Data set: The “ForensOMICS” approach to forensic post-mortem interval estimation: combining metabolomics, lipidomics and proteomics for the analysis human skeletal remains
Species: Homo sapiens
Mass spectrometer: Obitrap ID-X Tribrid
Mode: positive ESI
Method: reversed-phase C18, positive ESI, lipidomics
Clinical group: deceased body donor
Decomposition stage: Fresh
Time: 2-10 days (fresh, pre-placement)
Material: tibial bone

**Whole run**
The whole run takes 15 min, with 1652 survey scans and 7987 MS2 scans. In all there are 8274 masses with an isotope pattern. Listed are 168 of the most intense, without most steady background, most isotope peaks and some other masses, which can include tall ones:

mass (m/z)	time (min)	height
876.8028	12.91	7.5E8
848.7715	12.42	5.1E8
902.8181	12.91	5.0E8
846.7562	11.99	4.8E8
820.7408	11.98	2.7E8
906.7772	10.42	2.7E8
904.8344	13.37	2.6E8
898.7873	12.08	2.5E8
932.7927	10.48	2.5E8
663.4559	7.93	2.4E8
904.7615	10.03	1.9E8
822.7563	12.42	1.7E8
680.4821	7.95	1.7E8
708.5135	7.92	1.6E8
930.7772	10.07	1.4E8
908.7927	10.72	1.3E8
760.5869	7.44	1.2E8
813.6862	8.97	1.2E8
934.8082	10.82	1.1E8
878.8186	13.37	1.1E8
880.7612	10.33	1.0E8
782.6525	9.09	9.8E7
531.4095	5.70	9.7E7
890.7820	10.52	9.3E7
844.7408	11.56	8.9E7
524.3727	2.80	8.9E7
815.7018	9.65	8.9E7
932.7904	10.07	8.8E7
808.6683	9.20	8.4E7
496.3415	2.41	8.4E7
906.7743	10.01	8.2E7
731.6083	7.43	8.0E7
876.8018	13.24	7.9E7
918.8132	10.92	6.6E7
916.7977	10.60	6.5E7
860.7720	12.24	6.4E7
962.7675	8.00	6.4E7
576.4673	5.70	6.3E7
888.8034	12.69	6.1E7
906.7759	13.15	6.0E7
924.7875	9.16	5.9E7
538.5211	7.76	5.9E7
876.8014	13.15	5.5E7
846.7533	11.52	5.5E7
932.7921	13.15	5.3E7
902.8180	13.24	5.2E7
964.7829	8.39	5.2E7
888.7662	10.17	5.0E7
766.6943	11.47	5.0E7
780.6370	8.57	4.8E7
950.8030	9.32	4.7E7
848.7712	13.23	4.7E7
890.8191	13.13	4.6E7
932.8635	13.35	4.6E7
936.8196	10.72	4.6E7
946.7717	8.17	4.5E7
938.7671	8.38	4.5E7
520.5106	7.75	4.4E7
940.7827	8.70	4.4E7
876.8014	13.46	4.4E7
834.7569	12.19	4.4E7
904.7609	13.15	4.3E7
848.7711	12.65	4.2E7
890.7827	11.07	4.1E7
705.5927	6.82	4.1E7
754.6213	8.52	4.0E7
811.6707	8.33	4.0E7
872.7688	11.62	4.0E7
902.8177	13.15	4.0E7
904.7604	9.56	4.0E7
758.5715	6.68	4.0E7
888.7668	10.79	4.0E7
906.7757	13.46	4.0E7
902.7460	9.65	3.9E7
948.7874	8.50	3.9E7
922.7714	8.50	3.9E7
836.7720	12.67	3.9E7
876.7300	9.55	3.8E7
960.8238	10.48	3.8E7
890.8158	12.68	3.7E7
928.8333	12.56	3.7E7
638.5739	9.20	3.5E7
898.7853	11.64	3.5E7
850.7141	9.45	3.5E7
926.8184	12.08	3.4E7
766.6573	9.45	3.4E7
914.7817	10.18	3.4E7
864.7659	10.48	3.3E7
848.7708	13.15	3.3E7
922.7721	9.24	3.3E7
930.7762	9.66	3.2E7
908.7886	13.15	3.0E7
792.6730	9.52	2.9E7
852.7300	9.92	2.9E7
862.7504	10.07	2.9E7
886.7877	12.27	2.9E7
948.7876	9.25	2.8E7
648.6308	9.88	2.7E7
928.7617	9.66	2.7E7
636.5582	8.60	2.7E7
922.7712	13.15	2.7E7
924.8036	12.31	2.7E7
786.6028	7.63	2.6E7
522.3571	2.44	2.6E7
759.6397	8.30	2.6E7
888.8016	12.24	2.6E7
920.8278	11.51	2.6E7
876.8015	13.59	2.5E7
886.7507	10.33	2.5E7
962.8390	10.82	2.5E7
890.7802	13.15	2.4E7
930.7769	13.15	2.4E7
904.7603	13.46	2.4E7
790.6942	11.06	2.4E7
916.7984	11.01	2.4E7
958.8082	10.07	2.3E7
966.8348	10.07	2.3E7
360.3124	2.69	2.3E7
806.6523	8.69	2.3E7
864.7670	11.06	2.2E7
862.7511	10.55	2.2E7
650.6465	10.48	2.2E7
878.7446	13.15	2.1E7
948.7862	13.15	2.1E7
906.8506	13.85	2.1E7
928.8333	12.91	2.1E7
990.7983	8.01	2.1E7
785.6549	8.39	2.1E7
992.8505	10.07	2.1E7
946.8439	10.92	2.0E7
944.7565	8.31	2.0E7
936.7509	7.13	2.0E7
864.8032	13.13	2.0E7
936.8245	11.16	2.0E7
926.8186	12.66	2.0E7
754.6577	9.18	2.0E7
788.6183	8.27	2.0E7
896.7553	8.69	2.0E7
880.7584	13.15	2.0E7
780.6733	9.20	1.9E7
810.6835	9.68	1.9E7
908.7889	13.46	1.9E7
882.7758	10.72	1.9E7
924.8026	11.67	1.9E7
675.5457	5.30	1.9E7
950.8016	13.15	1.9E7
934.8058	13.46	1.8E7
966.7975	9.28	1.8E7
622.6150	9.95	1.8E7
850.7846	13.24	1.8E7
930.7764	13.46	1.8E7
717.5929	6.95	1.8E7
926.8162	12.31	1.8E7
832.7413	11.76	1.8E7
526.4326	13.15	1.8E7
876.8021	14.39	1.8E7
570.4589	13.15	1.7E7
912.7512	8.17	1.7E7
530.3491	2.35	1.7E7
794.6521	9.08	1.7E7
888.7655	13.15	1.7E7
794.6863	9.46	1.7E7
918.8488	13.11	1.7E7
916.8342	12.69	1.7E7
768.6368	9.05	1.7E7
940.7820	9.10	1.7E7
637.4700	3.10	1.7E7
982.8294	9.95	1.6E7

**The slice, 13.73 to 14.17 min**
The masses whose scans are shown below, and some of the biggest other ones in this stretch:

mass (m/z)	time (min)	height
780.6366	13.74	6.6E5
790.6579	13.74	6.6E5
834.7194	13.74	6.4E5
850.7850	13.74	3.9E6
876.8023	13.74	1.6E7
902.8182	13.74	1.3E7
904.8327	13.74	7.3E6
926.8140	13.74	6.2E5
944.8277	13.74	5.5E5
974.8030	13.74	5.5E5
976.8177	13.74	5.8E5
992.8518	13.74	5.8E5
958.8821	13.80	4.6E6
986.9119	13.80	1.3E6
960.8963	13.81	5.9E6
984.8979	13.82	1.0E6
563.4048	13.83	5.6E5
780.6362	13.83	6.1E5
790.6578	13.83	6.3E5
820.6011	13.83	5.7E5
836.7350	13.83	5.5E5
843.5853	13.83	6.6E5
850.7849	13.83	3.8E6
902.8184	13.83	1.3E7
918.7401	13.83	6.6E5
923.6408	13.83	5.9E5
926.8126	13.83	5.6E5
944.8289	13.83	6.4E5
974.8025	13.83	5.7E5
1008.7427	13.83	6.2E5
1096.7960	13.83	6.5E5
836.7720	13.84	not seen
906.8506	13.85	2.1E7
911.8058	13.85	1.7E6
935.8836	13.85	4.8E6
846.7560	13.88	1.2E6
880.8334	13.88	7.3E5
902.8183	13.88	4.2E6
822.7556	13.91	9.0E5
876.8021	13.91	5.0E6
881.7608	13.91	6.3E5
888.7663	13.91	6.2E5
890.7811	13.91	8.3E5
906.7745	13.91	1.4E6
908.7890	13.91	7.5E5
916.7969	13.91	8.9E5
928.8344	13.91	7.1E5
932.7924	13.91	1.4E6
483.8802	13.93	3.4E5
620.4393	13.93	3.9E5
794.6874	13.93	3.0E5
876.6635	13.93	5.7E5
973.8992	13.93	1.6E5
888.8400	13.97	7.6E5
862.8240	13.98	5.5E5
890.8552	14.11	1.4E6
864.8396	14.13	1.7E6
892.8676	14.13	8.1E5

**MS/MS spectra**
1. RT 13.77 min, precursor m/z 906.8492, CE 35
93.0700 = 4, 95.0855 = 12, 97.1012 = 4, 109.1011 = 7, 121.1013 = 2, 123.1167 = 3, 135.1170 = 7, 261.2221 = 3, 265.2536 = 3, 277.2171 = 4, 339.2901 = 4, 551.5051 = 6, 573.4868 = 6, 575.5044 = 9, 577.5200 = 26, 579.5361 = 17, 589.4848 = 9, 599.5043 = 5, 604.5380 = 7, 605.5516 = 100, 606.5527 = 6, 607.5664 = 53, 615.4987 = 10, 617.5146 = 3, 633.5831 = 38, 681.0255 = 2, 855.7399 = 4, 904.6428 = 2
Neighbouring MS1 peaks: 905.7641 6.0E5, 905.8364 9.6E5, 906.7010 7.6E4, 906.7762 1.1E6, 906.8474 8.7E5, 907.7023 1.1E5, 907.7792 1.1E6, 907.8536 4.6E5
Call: Ion C57H112NO6+, likely [M+NH4]+ of C57H108O6; structure open. Confidence 0.94. Likely class: Glycerolipids.
Peaks:
633.5831 C41H77O4+
607.5664 C39H75O4+
605.5516 C39H73O4+
579.5361 C37H71O4+
577.5200 C37H69O4+
551.5051 C35H67O4+
277.2171 C18H29O2+
109.1011 C8H13+
97.1012 C7H13+
95.0855 C7H11+

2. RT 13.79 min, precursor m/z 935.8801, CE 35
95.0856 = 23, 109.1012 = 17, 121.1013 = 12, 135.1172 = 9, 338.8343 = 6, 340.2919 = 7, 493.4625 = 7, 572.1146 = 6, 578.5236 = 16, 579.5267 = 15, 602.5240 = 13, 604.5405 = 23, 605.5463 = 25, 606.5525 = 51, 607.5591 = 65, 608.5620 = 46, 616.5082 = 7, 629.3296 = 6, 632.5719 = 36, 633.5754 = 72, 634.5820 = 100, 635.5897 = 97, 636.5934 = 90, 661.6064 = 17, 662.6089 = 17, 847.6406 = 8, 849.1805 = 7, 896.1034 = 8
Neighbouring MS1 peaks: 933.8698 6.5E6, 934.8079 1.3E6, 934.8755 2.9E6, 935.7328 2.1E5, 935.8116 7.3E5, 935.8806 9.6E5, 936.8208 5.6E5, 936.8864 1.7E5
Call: Tentative composition C59H116NO6+. What was isolated is the M+1 isotope of that ion.

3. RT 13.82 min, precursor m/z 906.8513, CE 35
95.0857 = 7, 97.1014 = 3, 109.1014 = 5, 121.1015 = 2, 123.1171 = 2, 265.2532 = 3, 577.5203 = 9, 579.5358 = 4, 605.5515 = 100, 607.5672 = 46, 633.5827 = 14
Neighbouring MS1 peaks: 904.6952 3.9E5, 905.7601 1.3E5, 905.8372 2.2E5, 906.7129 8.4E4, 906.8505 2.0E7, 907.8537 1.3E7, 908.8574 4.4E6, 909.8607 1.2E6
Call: Lipid: TG 54:1 (C57H108O6, [M+NH4]+).
Peaks:
633.5827 C41H77O4+
607.5672 C39H75O4+
605.5515 C39H73O4+
577.5203 C37H69O4+
109.1014 C8H13+
95.0857 C7H11+

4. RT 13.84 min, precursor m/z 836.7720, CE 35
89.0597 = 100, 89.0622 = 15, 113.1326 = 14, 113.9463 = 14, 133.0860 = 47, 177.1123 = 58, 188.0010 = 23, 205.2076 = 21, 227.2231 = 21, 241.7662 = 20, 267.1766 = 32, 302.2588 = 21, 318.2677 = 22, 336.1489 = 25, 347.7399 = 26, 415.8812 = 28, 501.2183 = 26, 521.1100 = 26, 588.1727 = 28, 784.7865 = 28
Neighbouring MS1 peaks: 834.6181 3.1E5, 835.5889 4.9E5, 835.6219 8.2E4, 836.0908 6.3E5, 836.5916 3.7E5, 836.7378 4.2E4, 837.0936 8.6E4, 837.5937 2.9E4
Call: Tentative composition C52H102NO6+.

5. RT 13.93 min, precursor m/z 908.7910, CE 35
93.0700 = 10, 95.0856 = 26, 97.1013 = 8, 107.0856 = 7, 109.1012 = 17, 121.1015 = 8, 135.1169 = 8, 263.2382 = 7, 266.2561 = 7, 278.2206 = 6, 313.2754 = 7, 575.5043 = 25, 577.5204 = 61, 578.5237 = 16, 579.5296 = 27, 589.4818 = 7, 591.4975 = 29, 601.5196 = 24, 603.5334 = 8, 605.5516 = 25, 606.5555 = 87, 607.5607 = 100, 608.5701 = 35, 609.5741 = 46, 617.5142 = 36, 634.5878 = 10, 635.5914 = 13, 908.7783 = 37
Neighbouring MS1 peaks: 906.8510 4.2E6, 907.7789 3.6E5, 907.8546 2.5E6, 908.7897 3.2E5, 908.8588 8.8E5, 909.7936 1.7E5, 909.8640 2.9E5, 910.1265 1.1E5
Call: Small ions: 109.1012 C8H13+, 107.0856 C8H11+, 97.1013 C7H13+, 95.0856 C7H11+, 93.0700 C7H9+. Formula: undetermined. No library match. The spectrum may be mixed.

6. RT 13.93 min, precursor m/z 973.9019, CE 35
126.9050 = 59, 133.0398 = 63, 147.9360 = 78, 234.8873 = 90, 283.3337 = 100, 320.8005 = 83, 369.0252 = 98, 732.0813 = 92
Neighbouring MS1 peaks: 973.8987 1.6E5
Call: Tentative composition C62H118NO6+. What was isolated is the M+1 isotope of that ion.

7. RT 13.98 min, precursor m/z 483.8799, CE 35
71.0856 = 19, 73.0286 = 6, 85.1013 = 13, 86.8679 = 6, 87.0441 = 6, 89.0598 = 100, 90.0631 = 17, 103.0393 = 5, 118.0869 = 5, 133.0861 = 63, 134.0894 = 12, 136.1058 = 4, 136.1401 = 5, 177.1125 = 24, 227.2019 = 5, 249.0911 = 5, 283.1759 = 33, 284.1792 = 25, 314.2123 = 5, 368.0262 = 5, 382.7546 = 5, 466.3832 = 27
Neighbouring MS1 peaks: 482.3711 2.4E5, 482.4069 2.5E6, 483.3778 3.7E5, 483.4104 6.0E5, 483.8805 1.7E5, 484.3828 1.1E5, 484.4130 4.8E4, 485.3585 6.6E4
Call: Small ions: 133.0861 C6H13O3+, 118.0869 C5H12NO2+, 103.0393 C4H7O3+, 89.0598 C4H9O2+, 87.0441 C4H7O2+, 85.1013 C6H13+, 73.0286 C3H5O2+, 71.0856 C5H11+. Commonly read as 133.0861 (polyethylene glycol unit), 89.0598 (polyethylene glycol unit), though other structures fit. Formula: undetermined. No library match. The spectrum may be mixed.

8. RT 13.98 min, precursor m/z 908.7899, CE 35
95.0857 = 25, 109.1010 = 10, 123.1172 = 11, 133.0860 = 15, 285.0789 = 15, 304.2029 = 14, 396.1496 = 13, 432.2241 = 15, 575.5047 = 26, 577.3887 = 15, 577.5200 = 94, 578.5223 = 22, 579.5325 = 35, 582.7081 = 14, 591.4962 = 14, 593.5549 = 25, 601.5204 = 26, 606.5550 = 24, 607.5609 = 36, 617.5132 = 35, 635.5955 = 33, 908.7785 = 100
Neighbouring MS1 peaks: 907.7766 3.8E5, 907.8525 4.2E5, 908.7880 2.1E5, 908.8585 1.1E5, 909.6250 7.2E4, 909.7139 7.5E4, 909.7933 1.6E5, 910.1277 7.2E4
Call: Small ions: 133.0860 C6H13O3+, 123.1172 C9H15+, 109.1010 C8H13+, 95.0857 C7H11+. Commonly read as 133.0860 (polyethylene glycol unit), though other structures fit. Formula: undetermined. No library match.

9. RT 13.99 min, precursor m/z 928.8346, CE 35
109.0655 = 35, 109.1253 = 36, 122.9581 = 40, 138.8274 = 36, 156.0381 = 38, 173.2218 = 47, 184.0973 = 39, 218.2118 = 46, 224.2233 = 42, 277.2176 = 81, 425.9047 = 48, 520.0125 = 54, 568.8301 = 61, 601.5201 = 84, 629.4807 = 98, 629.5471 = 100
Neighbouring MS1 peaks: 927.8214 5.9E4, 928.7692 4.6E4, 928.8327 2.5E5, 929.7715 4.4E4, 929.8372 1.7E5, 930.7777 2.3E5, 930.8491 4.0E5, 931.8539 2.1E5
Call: Composition C59H110NO6+; not identified further.

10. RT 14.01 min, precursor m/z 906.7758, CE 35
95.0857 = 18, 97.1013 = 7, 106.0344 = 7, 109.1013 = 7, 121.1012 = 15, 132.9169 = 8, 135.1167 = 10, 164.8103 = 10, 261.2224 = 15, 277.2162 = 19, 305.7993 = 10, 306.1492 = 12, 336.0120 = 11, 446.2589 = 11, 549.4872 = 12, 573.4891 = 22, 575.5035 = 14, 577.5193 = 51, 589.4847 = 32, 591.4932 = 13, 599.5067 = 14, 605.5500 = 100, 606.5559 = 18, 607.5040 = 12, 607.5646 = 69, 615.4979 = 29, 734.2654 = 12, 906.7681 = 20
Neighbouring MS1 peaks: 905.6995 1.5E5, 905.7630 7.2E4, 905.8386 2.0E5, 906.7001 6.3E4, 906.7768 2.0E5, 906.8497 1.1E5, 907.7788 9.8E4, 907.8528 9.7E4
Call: Tentative composition C55H104NO8+.
Peaks:
906.7681 C55H104NO8+ (precursor)
607.5646 C39H75O4+
605.5500 C39H73O4+
589.4847 C37H65O5+
577.5193 C37H69O4+
575.5035 C37H67O4+
573.4891 C37H65O4+
549.4872 C35H65O4+
306.1492 C20H20NO2+
277.2162 C18H29O2+
261.2224 C18H29O+
109.1013 C8H13+
97.1013 C7H13+
95.0857 C7H11+

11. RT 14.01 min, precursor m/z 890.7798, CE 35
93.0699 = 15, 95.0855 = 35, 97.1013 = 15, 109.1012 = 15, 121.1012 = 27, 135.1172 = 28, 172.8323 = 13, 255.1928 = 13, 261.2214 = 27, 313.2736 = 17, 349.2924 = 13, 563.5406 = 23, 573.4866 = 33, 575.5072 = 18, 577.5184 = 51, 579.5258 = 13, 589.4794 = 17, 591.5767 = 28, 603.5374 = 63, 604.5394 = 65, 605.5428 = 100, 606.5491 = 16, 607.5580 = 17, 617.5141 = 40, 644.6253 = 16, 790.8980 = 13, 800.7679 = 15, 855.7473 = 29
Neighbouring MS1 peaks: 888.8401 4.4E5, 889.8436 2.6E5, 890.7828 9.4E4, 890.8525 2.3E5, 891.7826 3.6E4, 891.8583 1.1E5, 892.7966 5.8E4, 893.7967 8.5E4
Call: Composition C55H104NO7+; not identified further. Confidence 0.94. Likely class: Glycerolipids. A better scan would help confirm this. The spectrum may be mixed.
Peaks:
855.7473 C55H99O6+ loss of H2O + NH3
617.5141 C39H69O5+
603.5374 C39H71O4+
577.5184 C37H69O4+
573.4866 C37H65O4+
563.5406 C37H71O3+
313.2736 C19H37O3+
261.2214 C18H29O+
109.1012 C8H13+
97.1013 C7H13+
95.0855 C7H11+
93.0699 C7H9+

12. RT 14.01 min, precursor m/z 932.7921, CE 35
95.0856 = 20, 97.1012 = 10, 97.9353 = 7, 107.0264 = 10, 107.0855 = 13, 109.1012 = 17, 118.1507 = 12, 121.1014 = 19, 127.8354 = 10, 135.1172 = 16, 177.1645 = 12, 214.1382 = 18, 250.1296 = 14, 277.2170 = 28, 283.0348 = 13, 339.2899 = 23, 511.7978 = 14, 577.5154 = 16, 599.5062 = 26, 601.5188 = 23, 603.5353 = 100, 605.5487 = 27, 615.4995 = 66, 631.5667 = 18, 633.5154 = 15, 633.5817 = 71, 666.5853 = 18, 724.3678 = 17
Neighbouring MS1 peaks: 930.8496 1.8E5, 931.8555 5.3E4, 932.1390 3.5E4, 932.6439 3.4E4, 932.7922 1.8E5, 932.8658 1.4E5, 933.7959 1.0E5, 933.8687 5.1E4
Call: Tentative composition C57H106NO8+.
Peaks:
633.5817 C41H77O4+
631.5667 C41H75O4+
615.4995 C39H67O5+
605.5487 C39H73O4+
603.5353 C39H71O4+
601.5188 C39H69O4+
599.5062 C39H67O4+
339.2899 C21H39O3+
277.2170 C18H29O2+
250.1296 C10H20NO6+
177.1645 C13H21+
109.1012 C8H13+
107.0855 C8H11+
97.1012 C7H13+
95.0856 C7H11+

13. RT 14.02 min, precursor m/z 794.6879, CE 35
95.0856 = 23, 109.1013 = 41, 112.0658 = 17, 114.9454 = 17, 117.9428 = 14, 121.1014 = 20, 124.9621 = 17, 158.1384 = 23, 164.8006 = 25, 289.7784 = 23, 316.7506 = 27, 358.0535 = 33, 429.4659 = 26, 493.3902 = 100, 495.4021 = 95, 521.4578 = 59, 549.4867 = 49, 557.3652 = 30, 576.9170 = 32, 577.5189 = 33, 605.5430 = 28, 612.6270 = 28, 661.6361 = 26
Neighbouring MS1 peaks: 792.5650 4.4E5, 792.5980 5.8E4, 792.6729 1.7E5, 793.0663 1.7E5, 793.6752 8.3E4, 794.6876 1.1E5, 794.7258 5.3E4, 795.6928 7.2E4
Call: Small ions: 109.1013 C8H13+, 95.0856 C7H11+. Formula: undetermined. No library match.

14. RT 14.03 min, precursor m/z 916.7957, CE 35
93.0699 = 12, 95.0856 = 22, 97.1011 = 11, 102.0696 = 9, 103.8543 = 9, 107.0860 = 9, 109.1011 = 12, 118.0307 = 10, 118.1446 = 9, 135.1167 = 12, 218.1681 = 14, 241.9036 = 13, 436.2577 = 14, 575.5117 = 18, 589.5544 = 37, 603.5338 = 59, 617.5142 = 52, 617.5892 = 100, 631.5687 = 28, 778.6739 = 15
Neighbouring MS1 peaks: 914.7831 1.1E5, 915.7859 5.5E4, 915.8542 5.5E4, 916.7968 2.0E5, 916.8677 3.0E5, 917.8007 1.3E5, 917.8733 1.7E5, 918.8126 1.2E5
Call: Ion C57H106NO7+, likely [M+NH4]+ of C57H102O7; structure open. Confidence 0.88. Likely class: Glycerolipids. A better scan would help confirm this. The spectrum may be mixed.
Peaks:
631.5687 C41H75O4+
617.5892 C41H77O3+
617.5142 C39H69O5+
603.5338 C39H71O4+
589.5544 C39H73O3+
109.1011 C8H13+
107.0860 C8H11+
97.1011 C7H13+
95.0856 C7H11+
93.0699 C7H9+

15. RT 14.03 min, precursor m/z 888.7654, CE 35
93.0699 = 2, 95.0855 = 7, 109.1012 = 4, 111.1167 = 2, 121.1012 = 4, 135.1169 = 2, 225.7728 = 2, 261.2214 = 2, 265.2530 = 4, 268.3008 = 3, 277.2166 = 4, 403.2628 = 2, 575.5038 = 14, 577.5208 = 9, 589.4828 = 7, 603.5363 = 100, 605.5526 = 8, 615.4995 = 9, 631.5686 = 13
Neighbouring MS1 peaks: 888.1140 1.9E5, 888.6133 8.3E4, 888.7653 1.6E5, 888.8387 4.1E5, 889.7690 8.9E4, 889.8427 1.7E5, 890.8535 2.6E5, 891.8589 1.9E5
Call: Tentative composition C55H102NO7+. Another ion of the same compound would help confirm this. Confidence 0.83. The spectrum may be mixed.
Peaks:
631.5686 C41H75O4+
615.4995 C39H67O5+
605.5526 C39H73O4+
603.5363 C39H71O4+
589.4828 C37H65O5+
577.5208 C37H69O4+
575.5038 C37H67O4+
277.2166 C18H29O2+
265.2530 C18H33O+
95.0855 C7H11+

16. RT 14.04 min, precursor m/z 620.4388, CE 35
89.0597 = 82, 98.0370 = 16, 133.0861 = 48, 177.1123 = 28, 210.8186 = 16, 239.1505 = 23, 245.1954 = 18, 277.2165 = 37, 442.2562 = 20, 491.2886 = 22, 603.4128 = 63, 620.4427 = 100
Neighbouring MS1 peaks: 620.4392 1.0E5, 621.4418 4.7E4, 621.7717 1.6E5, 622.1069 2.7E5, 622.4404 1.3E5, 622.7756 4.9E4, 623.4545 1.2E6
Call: Precursor loses NH3 to 603.4128. Small ions: 133.0861 C6H13O3+, 89.0597 C4H9O2+. Commonly read as 133.0861 (polyethylene glycol unit), 89.0597 (polyethylene glycol unit), though other structures fit. Formula: undetermined. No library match.

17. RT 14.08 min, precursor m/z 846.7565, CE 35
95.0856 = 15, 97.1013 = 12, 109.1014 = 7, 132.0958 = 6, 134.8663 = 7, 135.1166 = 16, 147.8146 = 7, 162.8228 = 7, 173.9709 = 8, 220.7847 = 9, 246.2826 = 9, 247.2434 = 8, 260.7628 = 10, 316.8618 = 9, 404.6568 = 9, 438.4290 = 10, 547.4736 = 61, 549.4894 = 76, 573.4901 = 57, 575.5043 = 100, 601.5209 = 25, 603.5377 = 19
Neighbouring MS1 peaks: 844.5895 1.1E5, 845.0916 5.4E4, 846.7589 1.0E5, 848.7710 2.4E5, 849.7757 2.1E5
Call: Level 3: TG 50:3 | C53H96O6 | [M+NH4]+.
Peaks:
603.5377 C39H71O4+
601.5209 C39H69O4+
575.5043 C37H67O4+
573.4901 C37H65O4+
549.4894 C35H65O4+
547.4736 C35H63O4+
438.4290 C28H56NO2+
109.1014 C8H13+
97.1013 C7H13+
95.0856 C7H11+

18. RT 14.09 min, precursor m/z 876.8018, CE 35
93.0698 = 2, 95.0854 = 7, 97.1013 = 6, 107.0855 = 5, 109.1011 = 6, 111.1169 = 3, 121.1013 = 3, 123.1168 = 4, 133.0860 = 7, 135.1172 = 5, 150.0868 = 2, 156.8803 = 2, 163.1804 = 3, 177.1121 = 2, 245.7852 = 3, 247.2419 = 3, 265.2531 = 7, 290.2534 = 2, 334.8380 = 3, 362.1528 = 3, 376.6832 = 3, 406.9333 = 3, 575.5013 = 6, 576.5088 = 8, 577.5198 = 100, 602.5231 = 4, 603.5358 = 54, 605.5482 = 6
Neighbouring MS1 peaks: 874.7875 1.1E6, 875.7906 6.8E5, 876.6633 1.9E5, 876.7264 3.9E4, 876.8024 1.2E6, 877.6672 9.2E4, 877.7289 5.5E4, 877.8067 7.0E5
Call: triacylglycerol; TG 52:2; C55H102O6; [M+NH4]+.
Peaks:
605.5482 C39H73O4+
603.5358 C39H71O4+
577.5198 C37H69O4+
575.5013 C37H67O4+
265.2531 C18H33O+
123.1168 C9H15+
109.1011 C8H13+
107.0855 C8H11+
97.1013 C7H13+
95.0854 C7H11+

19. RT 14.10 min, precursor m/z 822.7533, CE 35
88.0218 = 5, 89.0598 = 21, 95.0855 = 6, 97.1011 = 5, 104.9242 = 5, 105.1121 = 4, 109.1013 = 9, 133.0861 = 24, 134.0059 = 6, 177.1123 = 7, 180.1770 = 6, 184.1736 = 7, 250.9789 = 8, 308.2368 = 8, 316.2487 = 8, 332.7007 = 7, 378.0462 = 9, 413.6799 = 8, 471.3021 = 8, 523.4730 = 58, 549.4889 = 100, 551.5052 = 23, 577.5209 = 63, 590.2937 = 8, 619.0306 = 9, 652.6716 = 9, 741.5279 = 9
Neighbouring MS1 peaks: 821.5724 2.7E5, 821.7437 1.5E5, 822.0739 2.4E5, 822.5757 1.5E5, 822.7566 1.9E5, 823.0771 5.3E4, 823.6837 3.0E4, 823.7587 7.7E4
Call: Ion C51H100NO6+, likely [M+NH4]+ of C51H96O6; structure open. Confidence 0.97. Likely class: Glycerolipids.
Peaks:
577.5209 C37H69O4+
551.5052 C35H67O4+
549.4889 C35H65O4+
523.4730 C33H63O4+
316.2487 C17H34NO4+
308.2368 C22H30N+
109.1013 C8H13+
97.1011 C7H13+
95.0855 C7H11+

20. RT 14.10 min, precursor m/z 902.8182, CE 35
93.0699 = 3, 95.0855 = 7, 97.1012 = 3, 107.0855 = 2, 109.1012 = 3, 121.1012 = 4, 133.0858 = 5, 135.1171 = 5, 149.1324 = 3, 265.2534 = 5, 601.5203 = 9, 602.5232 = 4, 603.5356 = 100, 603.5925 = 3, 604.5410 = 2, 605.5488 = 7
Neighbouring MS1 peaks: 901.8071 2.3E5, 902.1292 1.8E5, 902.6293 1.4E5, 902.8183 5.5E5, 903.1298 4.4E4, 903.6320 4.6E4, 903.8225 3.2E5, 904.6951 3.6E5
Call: Lipid: TG 54:3 (C57H104O6, [M+NH4]+). Sum composition; the individual chains are not resolved.
Peaks:
605.5488 C39H73O4+
603.5356 C39H71O4+
601.5203 C39H69O4+
265.2534 C18H33O+
95.0855 C7H11+

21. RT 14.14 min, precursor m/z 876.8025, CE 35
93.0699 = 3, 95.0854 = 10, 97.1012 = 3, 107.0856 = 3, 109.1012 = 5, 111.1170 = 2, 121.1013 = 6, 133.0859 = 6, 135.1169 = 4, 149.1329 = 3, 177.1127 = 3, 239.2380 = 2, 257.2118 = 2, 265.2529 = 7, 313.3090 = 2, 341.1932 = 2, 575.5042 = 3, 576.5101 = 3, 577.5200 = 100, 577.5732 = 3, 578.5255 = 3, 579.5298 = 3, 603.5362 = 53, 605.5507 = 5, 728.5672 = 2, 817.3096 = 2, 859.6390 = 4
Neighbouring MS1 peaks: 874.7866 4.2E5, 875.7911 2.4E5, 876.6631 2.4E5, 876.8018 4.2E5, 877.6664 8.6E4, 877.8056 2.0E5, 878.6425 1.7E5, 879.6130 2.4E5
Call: Lipid: TG 52:2 (C55H102O6, [M+NH4]+). Sum composition; the individual chains are not resolved.
Peaks:
605.5507 C39H73O4+
603.5362 C39H71O4+
577.5200 C37H69O4+
265.2529 C18H33O+
109.1012 C8H13+
95.0854 C7H11+

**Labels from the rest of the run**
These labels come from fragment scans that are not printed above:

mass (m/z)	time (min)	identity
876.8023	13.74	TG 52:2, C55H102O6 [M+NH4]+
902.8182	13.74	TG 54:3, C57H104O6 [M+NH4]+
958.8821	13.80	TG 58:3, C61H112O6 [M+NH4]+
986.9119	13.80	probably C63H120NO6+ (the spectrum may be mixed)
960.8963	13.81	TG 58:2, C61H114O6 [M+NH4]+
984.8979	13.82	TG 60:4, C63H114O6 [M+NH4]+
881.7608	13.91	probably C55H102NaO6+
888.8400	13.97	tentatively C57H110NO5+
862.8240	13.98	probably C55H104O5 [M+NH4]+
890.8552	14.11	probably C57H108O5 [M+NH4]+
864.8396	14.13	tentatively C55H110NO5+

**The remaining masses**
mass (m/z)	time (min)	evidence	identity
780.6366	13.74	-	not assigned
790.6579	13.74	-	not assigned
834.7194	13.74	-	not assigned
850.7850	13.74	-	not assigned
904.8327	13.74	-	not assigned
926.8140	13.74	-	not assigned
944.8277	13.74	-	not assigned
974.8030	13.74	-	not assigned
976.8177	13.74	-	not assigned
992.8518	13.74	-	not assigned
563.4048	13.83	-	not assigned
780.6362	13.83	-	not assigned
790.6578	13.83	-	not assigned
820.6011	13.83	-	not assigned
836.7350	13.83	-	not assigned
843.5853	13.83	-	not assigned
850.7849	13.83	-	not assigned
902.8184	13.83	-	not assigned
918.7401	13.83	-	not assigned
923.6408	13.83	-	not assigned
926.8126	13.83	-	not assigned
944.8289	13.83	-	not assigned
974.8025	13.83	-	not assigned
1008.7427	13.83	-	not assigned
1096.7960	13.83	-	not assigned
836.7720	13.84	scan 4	tentatively C52H102NO6+ (not in the survey scan, so doubtful)
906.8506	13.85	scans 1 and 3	TG 54:1, C57H108O6 [M+NH4]+
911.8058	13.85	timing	probably [M+Na]+ of the molecule that gives 906.8506 (TG 54:1)
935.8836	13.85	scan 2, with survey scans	probably an isotope peak of 934.8785
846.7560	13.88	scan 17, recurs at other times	TG 50:3, C53H96O6 [M+NH4]+ (perhaps background, or a peak's tail)
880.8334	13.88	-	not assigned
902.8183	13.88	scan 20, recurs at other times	TG 54:3, C57H104O6 [M+NH4]+ (perhaps background, or a peak's tail)
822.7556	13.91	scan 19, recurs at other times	probably C51H96O6 [M+NH4]+ (perhaps background, or a peak's tail)
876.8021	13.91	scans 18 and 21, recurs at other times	TG 52:2, C55H102O6 [M+NH4]+ (perhaps background, or a peak's tail)
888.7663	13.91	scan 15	tentatively C55H102NO7+ (the spectrum may be mixed)
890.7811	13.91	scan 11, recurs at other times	probably C55H104NO7+ (the spectrum may be mixed) (perhaps background, or a peak's tail)
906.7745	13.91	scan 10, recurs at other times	tentatively C55H104NO8+ (perhaps background, or a peak's tail)
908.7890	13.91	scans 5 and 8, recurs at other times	not assigned (perhaps background, or a peak's tail)
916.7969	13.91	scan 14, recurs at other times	probably C57H102O7 [M+NH4]+ (the spectrum may be mixed) (perhaps background, or a peak's tail)
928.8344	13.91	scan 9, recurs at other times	probably C59H110NO6+ (perhaps background, or a peak's tail)
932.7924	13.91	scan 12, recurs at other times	tentatively C57H106NO8+ (perhaps background, or a peak's tail)
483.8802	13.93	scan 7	not assigned
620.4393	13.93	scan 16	not assigned
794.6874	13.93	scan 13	not assigned
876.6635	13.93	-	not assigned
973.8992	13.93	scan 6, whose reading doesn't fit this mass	not assigned
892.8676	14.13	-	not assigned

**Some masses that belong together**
- At 13.85 min, 2 masses probably come from one molecule, TG 54:1 (C57H108O6): 906.8506 [M+NH4]+ and 911.8058 [M+Na]+.